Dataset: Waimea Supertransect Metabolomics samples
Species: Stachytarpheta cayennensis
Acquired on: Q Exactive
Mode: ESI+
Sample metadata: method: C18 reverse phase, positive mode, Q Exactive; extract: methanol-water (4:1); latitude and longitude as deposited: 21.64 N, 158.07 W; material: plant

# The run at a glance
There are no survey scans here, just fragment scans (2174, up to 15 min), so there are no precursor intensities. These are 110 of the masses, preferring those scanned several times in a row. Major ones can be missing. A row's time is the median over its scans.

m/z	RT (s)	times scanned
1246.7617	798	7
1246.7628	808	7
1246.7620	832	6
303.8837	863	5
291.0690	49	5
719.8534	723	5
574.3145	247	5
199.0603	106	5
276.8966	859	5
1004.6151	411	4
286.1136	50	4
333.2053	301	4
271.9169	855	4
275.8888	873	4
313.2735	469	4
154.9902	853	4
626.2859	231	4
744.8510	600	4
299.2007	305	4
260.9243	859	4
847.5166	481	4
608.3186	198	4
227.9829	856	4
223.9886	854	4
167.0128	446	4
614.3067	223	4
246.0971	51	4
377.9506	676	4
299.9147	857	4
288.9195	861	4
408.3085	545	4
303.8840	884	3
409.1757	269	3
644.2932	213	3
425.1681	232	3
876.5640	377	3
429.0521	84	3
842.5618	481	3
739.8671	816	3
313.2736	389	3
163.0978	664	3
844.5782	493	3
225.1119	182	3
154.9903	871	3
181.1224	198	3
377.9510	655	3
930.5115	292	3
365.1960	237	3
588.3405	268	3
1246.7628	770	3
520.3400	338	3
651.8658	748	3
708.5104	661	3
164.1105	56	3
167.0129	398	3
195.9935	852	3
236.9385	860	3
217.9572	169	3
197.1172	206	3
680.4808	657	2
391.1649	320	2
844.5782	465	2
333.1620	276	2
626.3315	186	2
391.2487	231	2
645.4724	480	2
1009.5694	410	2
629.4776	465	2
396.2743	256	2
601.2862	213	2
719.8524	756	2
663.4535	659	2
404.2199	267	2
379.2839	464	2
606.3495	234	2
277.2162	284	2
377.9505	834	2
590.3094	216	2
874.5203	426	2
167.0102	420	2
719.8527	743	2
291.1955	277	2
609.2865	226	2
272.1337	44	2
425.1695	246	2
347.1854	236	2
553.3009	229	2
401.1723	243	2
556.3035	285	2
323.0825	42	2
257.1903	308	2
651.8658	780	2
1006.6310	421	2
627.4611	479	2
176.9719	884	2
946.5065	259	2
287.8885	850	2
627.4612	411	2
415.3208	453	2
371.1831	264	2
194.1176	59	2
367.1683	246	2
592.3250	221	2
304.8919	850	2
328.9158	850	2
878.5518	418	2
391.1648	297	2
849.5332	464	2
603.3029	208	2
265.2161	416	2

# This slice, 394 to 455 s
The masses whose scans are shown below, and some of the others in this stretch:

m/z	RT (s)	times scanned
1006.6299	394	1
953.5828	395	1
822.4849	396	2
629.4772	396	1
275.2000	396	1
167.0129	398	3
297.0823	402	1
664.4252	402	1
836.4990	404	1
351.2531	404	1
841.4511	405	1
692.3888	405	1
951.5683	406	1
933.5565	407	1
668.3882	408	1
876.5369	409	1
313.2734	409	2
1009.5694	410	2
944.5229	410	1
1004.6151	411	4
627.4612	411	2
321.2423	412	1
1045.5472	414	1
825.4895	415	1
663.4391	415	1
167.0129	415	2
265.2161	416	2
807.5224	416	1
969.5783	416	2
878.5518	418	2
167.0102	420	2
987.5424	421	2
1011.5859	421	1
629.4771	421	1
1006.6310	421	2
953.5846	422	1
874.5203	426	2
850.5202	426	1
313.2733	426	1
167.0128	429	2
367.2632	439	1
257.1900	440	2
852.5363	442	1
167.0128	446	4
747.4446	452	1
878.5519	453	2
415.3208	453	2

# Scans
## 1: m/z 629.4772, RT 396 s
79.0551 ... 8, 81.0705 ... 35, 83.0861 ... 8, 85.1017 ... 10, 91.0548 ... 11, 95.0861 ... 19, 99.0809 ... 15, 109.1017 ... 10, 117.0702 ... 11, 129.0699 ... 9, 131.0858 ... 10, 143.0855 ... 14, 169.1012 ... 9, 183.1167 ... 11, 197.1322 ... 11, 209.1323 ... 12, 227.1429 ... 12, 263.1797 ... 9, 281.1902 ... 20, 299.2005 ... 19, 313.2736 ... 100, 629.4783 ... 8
Tentatively DG(16:0/PGJ2/0:0), CCCCCCCCCCCCCCCC(=O)OCC(CO)OC(=O)CCCC=CCC1C=CC(=O)C1C=CC(O)CCCCC or a related isomer (C39H66O7, [M+H-H2O]+).
Peak assignments:
  79.0551 = C6H7+
  81.0705 = C6H9+
  83.0861 = C6H11+
  85.1017 = C6H13+
  91.0548 = C7H7+
  95.0861 = C7H11+
  99.0809 = C6H11O+
  109.1017 = C8H13+
  117.0702 = C9H9+
  129.0699 = C10H9+
  131.0858 = C10H11+
  143.0855 = C11H11+
  169.1012 = C13H13+
  183.1167 = C14H15+
  197.1322 = C15H17+
  209.1323 = C16H17+
  227.1429 = C16H19O+
  263.1797 = C20H23+
  281.1902 = C20H25O+
  299.2005 = C20H27O2+
  313.2736 = C19H37O3+
  629.4783 = C39H65O6+ precursor

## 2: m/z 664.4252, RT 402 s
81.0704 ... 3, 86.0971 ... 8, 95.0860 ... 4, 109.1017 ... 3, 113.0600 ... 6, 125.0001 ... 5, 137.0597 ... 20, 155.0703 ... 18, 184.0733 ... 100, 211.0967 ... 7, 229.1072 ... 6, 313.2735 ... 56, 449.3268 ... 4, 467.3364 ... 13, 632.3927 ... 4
By mass alone: 113.0600 C6H9O2+, 86.0971 C5H12N+. Formula: undetermined. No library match.

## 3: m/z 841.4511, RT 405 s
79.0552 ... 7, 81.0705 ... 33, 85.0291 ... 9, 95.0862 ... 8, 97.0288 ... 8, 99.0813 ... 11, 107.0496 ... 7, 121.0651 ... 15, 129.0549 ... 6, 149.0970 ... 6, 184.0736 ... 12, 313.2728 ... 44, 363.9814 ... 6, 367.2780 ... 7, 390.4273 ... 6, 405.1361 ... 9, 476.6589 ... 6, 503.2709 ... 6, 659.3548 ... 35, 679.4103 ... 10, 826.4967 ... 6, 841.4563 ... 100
By mass alone: 149.0970 C10H13O+, 129.0549 C6H9O3+, 121.0651 C8H9O+, 107.0496 C7H7O+, 99.0813 C6H11O+, 97.0288 C5H5O2+, 95.0862 C7H11+, 85.0291 C4H5O2+, 81.0705 C6H9+. Formula: undetermined. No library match.

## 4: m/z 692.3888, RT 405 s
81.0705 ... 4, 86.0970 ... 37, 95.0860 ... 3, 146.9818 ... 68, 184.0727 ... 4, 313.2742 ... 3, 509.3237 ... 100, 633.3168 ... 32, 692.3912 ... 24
Neutral losses: C3H9N to 633.3168. By mass alone: 86.0970 C5H12N+. Formula: undetermined. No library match.

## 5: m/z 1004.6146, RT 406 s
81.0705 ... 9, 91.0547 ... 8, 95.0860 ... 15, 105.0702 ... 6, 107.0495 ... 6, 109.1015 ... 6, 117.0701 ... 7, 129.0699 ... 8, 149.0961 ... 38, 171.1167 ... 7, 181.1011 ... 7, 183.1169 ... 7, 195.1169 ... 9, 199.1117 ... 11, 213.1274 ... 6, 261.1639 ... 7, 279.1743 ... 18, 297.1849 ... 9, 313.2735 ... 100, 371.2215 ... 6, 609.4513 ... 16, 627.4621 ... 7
By mass alone: 171.1167 C13H15+, 129.0699 C10H9+, 117.0701 C9H9+, 109.1015 C8H13+, 107.0495 C7H7O+, 105.0702 C8H9+, 95.0860 C7H11+, 91.0547 C7H7+, 81.0705 C6H9+. Formula: undetermined. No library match.

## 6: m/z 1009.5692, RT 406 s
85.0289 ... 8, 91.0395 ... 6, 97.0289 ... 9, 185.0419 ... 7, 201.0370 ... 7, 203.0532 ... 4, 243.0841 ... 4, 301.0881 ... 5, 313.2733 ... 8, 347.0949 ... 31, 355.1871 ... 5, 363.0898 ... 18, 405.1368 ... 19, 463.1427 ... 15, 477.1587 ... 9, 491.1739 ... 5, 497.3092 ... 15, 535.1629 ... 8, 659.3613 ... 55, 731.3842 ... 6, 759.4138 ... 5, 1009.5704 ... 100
By mass alone: 97.0289 C5H5O2+, 91.0395 C3H7O3+, 85.0289 C4H5O2+. Formula: undetermined. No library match.

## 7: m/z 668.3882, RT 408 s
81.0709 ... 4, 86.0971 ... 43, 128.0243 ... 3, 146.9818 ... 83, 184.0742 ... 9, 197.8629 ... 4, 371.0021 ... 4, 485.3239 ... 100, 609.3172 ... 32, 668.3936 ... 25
Tentative composition C33H60NNaO9P+.
Peak assignments:
  81.0709 = C6H9+
  86.0971 = C5H12N+
  146.9818 = C2H5NaO4P+
  609.3172 = C30H51NaO9P+
  668.3936 = C33H60NNaO9P+ precursor

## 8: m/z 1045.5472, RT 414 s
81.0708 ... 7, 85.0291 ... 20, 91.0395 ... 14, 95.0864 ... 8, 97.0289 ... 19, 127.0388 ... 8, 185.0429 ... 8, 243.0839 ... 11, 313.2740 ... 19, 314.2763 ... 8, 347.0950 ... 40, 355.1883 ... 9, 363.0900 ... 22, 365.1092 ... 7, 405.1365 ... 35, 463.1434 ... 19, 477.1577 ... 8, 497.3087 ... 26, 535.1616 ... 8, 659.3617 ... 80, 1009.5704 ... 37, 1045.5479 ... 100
By mass alone: 97.0289 C5H5O2+, 95.0864 C7H11+, 91.0395 C3H7O3+, 85.0291 C4H5O2+, 81.0708 C6H9+. Formula: undetermined. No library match.

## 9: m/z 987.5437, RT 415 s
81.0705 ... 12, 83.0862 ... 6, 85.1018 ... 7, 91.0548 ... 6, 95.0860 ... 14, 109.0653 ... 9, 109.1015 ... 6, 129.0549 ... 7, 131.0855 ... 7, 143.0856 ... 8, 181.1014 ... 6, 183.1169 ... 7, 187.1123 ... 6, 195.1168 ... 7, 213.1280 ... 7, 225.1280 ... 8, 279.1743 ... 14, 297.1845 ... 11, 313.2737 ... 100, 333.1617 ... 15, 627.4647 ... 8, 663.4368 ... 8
By mass alone: 143.0856 C11H11+, 131.0855 C10H11+, 129.0549 C6H9O3+, 109.1015 C8H13+, 109.0653 C7H9O+, 95.0860 C7H11+, 91.0548 C7H7+, 85.1018 C6H13+, 83.0862 C6H11+, 81.0705 C6H9+. Formula: undetermined. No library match.

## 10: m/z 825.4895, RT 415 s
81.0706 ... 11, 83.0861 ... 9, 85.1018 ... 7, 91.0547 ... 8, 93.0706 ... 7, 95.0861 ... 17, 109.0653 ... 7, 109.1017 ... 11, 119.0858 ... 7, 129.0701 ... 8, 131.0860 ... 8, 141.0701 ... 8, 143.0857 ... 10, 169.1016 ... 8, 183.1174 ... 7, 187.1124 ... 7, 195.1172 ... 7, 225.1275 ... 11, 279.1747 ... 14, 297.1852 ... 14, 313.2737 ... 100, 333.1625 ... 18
By mass alone: 169.1016 C13H13+, 143.0857 C11H11+, 141.0701 C11H9+, 131.0860 C10H11+, 129.0701 C10H9+, 119.0858 C9H11+, 109.1017 C8H13+, 109.0653 C7H9O+, 95.0861 C7H11+, 93.0706 C7H9+, 91.0547 C7H7+, 85.1018 C6H13+, 83.0861 C6H11+, 81.0706 C6H9+. Formula: undetermined. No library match.

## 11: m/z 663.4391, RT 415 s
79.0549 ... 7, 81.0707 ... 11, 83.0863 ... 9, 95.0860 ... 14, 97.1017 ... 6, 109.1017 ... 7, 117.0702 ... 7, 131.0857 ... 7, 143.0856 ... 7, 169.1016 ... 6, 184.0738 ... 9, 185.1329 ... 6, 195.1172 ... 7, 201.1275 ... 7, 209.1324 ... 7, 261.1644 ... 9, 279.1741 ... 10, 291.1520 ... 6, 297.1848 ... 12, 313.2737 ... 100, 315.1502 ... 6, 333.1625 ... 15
By mass alone: 169.1016 C13H13+, 143.0856 C11H11+, 131.0857 C10H11+, 117.0702 C9H9+, 109.1017 C8H13+, 97.1017 C7H13+, 95.0860 C7H11+, 83.0863 C6H11+, 81.0707 C6H9+, 79.0549 C6H7+. Formula: undetermined. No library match.

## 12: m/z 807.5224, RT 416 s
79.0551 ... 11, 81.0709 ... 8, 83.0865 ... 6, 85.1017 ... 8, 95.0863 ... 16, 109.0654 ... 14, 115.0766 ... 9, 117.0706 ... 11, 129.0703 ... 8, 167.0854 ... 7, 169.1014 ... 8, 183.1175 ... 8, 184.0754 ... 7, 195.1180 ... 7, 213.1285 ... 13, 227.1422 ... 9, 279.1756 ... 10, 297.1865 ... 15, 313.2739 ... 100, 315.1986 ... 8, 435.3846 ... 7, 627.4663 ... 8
By mass alone: 169.1014 C13H13+, 129.0703 C10H9+, 117.0706 C9H9+, 109.0654 C7H9O+, 95.0863 C7H11+, 85.1017 C6H13+, 79.0551 C6H7+. Formula: undetermined. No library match.

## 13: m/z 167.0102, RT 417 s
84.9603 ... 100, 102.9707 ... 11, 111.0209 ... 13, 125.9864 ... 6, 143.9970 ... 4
Probably not a sample metabolite as such: calcium adduct ion, CaC3H8N2O2Na+.

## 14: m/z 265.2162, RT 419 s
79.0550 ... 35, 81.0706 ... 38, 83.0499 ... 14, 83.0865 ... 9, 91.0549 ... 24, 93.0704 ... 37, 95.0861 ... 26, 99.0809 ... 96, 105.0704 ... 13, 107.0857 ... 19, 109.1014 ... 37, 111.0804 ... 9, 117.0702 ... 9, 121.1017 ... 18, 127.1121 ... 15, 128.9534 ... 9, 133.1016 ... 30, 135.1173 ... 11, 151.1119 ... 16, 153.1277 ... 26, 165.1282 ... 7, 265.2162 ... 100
Composition C17H29O2+; not identified further.
Peak assignments:
  79.0550 = C6H7+
  81.0706 = C6H9+
  83.0499 = C5H7O+
  83.0865 = C6H11+
  91.0549 = C7H7+
  93.0704 = C7H9+
  95.0861 = C7H11+
  99.0809 = C6H11O+
  105.0704 = C8H9+
  107.0857 = C8H11+
  109.1014 = C8H13+
  111.0804 = C7H11O+
  117.0702 = C9H9+
  121.1017 = C9H13+
  127.1121 = C8H15O+
  133.1016 = C10H13+
  135.1173 = C10H15+
  151.1119 = C10H15O+
  153.1277 = C10H17O+
  165.1282 = C11H17O+
  265.2162 = C17H29O2+ precursor

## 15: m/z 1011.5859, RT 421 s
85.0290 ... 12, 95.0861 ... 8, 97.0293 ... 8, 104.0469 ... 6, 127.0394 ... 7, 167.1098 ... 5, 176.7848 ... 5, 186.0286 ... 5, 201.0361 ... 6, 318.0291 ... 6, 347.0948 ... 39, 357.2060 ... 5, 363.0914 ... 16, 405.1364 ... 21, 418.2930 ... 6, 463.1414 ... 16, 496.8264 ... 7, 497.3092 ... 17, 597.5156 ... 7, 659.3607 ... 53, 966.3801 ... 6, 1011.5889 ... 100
By mass alone: 127.0394 C6H7O3+, 97.0293 C5H5O2+, 95.0861 C7H11+, 85.0290 C4H5O2+. Formula: undetermined. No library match.

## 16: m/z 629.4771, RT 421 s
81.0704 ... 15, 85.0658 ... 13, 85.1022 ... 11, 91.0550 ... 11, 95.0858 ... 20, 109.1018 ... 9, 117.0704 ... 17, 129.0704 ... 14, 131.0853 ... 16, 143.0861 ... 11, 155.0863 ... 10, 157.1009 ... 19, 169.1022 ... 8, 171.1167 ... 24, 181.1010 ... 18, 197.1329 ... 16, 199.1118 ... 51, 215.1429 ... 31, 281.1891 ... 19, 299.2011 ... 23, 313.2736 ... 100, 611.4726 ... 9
Tentatively DG(16:0/PGJ2/0:0), CCCCCCCCCCCCCCCC(=O)OCC(CO)OC(=O)CCCC=CCC1C=CC(=O)C1C=CC(O)CCCCC or a related isomer (C39H66O7, [M+H-H2O]+).
Peak assignments:
  81.0704 = C6H9+
  85.0658 = C5H9O+
  85.1022 = C6H13+
  91.0550 = C7H7+
  95.0858 = C7H11+
  109.1018 = C8H13+
  117.0704 = C9H9+
  129.0704 = C10H9+
  131.0853 = C10H11+
  143.0861 = C11H11+
  155.0863 = C12H11+
  157.1009 = C12H13+
  169.1022 = C13H13+
  171.1167 = C13H15+
  181.1010 = C14H13+
  197.1329 = C15H17+
  199.1118 = C14H15O+
  215.1429 = C15H19O+
  299.2011 = C20H27O2+
  313.2736 = C19H37O3+

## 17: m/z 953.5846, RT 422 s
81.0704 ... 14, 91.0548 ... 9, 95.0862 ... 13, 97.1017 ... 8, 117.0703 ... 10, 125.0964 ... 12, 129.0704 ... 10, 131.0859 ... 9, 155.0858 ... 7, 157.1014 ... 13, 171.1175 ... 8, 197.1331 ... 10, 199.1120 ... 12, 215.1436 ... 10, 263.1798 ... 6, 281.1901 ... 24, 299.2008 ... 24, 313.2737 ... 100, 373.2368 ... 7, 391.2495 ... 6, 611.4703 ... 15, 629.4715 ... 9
By mass alone: 171.1175 C13H15+, 157.1014 C12H13+, 155.0858 C12H11+, 131.0859 C10H11+, 129.0704 C10H9+, 125.0964 C8H13O+, 117.0703 C9H9+, 97.1017 C7H13+, 95.0862 C7H11+, 91.0548 C7H7+, 81.0704 C6H9+. Formula: undetermined. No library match.

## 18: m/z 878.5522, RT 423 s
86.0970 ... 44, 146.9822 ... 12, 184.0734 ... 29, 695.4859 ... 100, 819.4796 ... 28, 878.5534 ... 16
C46H82NNaO11P+; most likely C46H82NO11P as [M+Na]+. No structure assigned. Class: Glycerophospholipids.
Peak assignments:
  86.0970 = C5H12N+
  146.9822 = C2H5NaO4P+
  819.4796 = C43H73NaO11P+
  878.5534 = C46H82NNaO11P+ precursor

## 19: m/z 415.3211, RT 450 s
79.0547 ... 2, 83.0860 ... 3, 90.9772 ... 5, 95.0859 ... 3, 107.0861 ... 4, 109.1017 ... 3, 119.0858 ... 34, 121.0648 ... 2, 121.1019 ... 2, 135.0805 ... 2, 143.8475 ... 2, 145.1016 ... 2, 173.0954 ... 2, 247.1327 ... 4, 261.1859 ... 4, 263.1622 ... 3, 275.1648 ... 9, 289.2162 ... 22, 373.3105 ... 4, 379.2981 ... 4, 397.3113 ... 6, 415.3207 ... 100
Composition C27H43O3+; not identified further.
Peak assignments:
  79.0547 = C6H7+
  83.0860 = C6H11+
  95.0859 = C7H11+
  107.0861 = C8H11+
  109.1017 = C8H13+
  119.0858 = C9H11+
  121.0648 = C8H9O+
  121.1019 = C9H13+
  135.0805 = C9H11O+
  145.1016 = C11H13+
  261.1859 = C17H25O2+
  275.1648 = C17H23O3+
  289.2162 = C19H29O2+
  373.3105 = C25H41O2+
  397.3113 = C27H41O2+
  415.3207 = C27H43O3+ precursor

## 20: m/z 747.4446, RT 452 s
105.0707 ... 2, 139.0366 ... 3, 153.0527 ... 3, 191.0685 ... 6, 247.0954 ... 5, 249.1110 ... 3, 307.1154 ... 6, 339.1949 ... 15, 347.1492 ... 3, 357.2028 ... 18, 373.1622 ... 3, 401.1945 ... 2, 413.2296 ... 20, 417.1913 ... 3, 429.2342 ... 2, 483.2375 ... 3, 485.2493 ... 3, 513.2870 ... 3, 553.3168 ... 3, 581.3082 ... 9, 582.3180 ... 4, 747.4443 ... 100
By mass alone: 105.0707 C8H9+. Formula: undetermined. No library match.

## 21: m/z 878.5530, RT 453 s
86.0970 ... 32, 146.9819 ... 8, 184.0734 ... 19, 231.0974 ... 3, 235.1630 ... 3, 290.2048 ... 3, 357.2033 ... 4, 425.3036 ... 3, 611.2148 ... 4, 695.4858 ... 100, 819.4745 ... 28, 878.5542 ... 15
C46H82NNaO11P+; most likely C46H82NO11P as [M+Na]+. No structure assigned. Class: Glycerophospholipids.
Peak assignments:
  86.0970 = C5H12N+
  146.9819 = C2H5NaO4P+
  878.5542 = C46H82NNaO11P+ precursor

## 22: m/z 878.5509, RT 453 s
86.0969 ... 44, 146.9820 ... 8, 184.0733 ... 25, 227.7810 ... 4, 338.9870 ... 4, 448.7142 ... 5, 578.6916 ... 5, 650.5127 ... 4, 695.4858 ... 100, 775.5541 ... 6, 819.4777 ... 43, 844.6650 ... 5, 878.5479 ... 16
C46H82NNaO11P+; most likely C46H82NO11P as [M+Na]+. No structure assigned. Class: Glycerophospholipids.
Peak assignments:
  86.0969 = C5H12N+
  146.9820 = C2H5NaO4P+
  878.5479 = C46H82NNaO11P+ precursor

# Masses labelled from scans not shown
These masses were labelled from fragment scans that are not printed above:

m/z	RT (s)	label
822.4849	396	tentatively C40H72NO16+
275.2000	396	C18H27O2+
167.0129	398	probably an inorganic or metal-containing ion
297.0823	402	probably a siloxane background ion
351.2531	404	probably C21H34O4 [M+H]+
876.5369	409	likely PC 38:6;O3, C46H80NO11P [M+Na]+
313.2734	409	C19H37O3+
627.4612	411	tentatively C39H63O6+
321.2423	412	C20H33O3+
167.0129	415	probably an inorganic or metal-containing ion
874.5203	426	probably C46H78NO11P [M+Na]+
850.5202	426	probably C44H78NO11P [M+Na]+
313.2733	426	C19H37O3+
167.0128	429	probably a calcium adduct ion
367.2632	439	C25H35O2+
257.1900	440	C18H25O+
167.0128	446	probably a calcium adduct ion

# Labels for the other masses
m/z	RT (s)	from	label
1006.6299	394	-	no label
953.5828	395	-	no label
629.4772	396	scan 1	tentatively DG(16:0/PGJ2/0:0) or an isomer, C39H66O7 [M+H-H2O]+
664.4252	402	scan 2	no label
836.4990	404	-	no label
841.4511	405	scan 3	no label
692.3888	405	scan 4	no label
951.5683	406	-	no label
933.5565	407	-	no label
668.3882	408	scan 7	tentatively C33H60NNaO9P+
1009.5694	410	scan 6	no label
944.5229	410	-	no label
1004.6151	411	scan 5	no label
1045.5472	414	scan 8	no label
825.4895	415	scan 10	no label
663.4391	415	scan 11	no label
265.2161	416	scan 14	C17H29O2+
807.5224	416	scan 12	no label
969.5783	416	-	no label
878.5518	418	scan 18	probably C46H82NO11P [M+Na]+
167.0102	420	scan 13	probably a calcium adduct ion
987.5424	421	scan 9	no label
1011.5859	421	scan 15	no label
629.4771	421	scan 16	tentatively DG(16:0/PGJ2/0:0) or an isomer, C39H66O7 [M+H-H2O]+
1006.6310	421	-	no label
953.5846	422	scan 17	no label
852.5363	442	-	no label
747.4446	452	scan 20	no label
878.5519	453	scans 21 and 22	probably C46H82NO11P [M+Na]+
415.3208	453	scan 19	C27H43O3+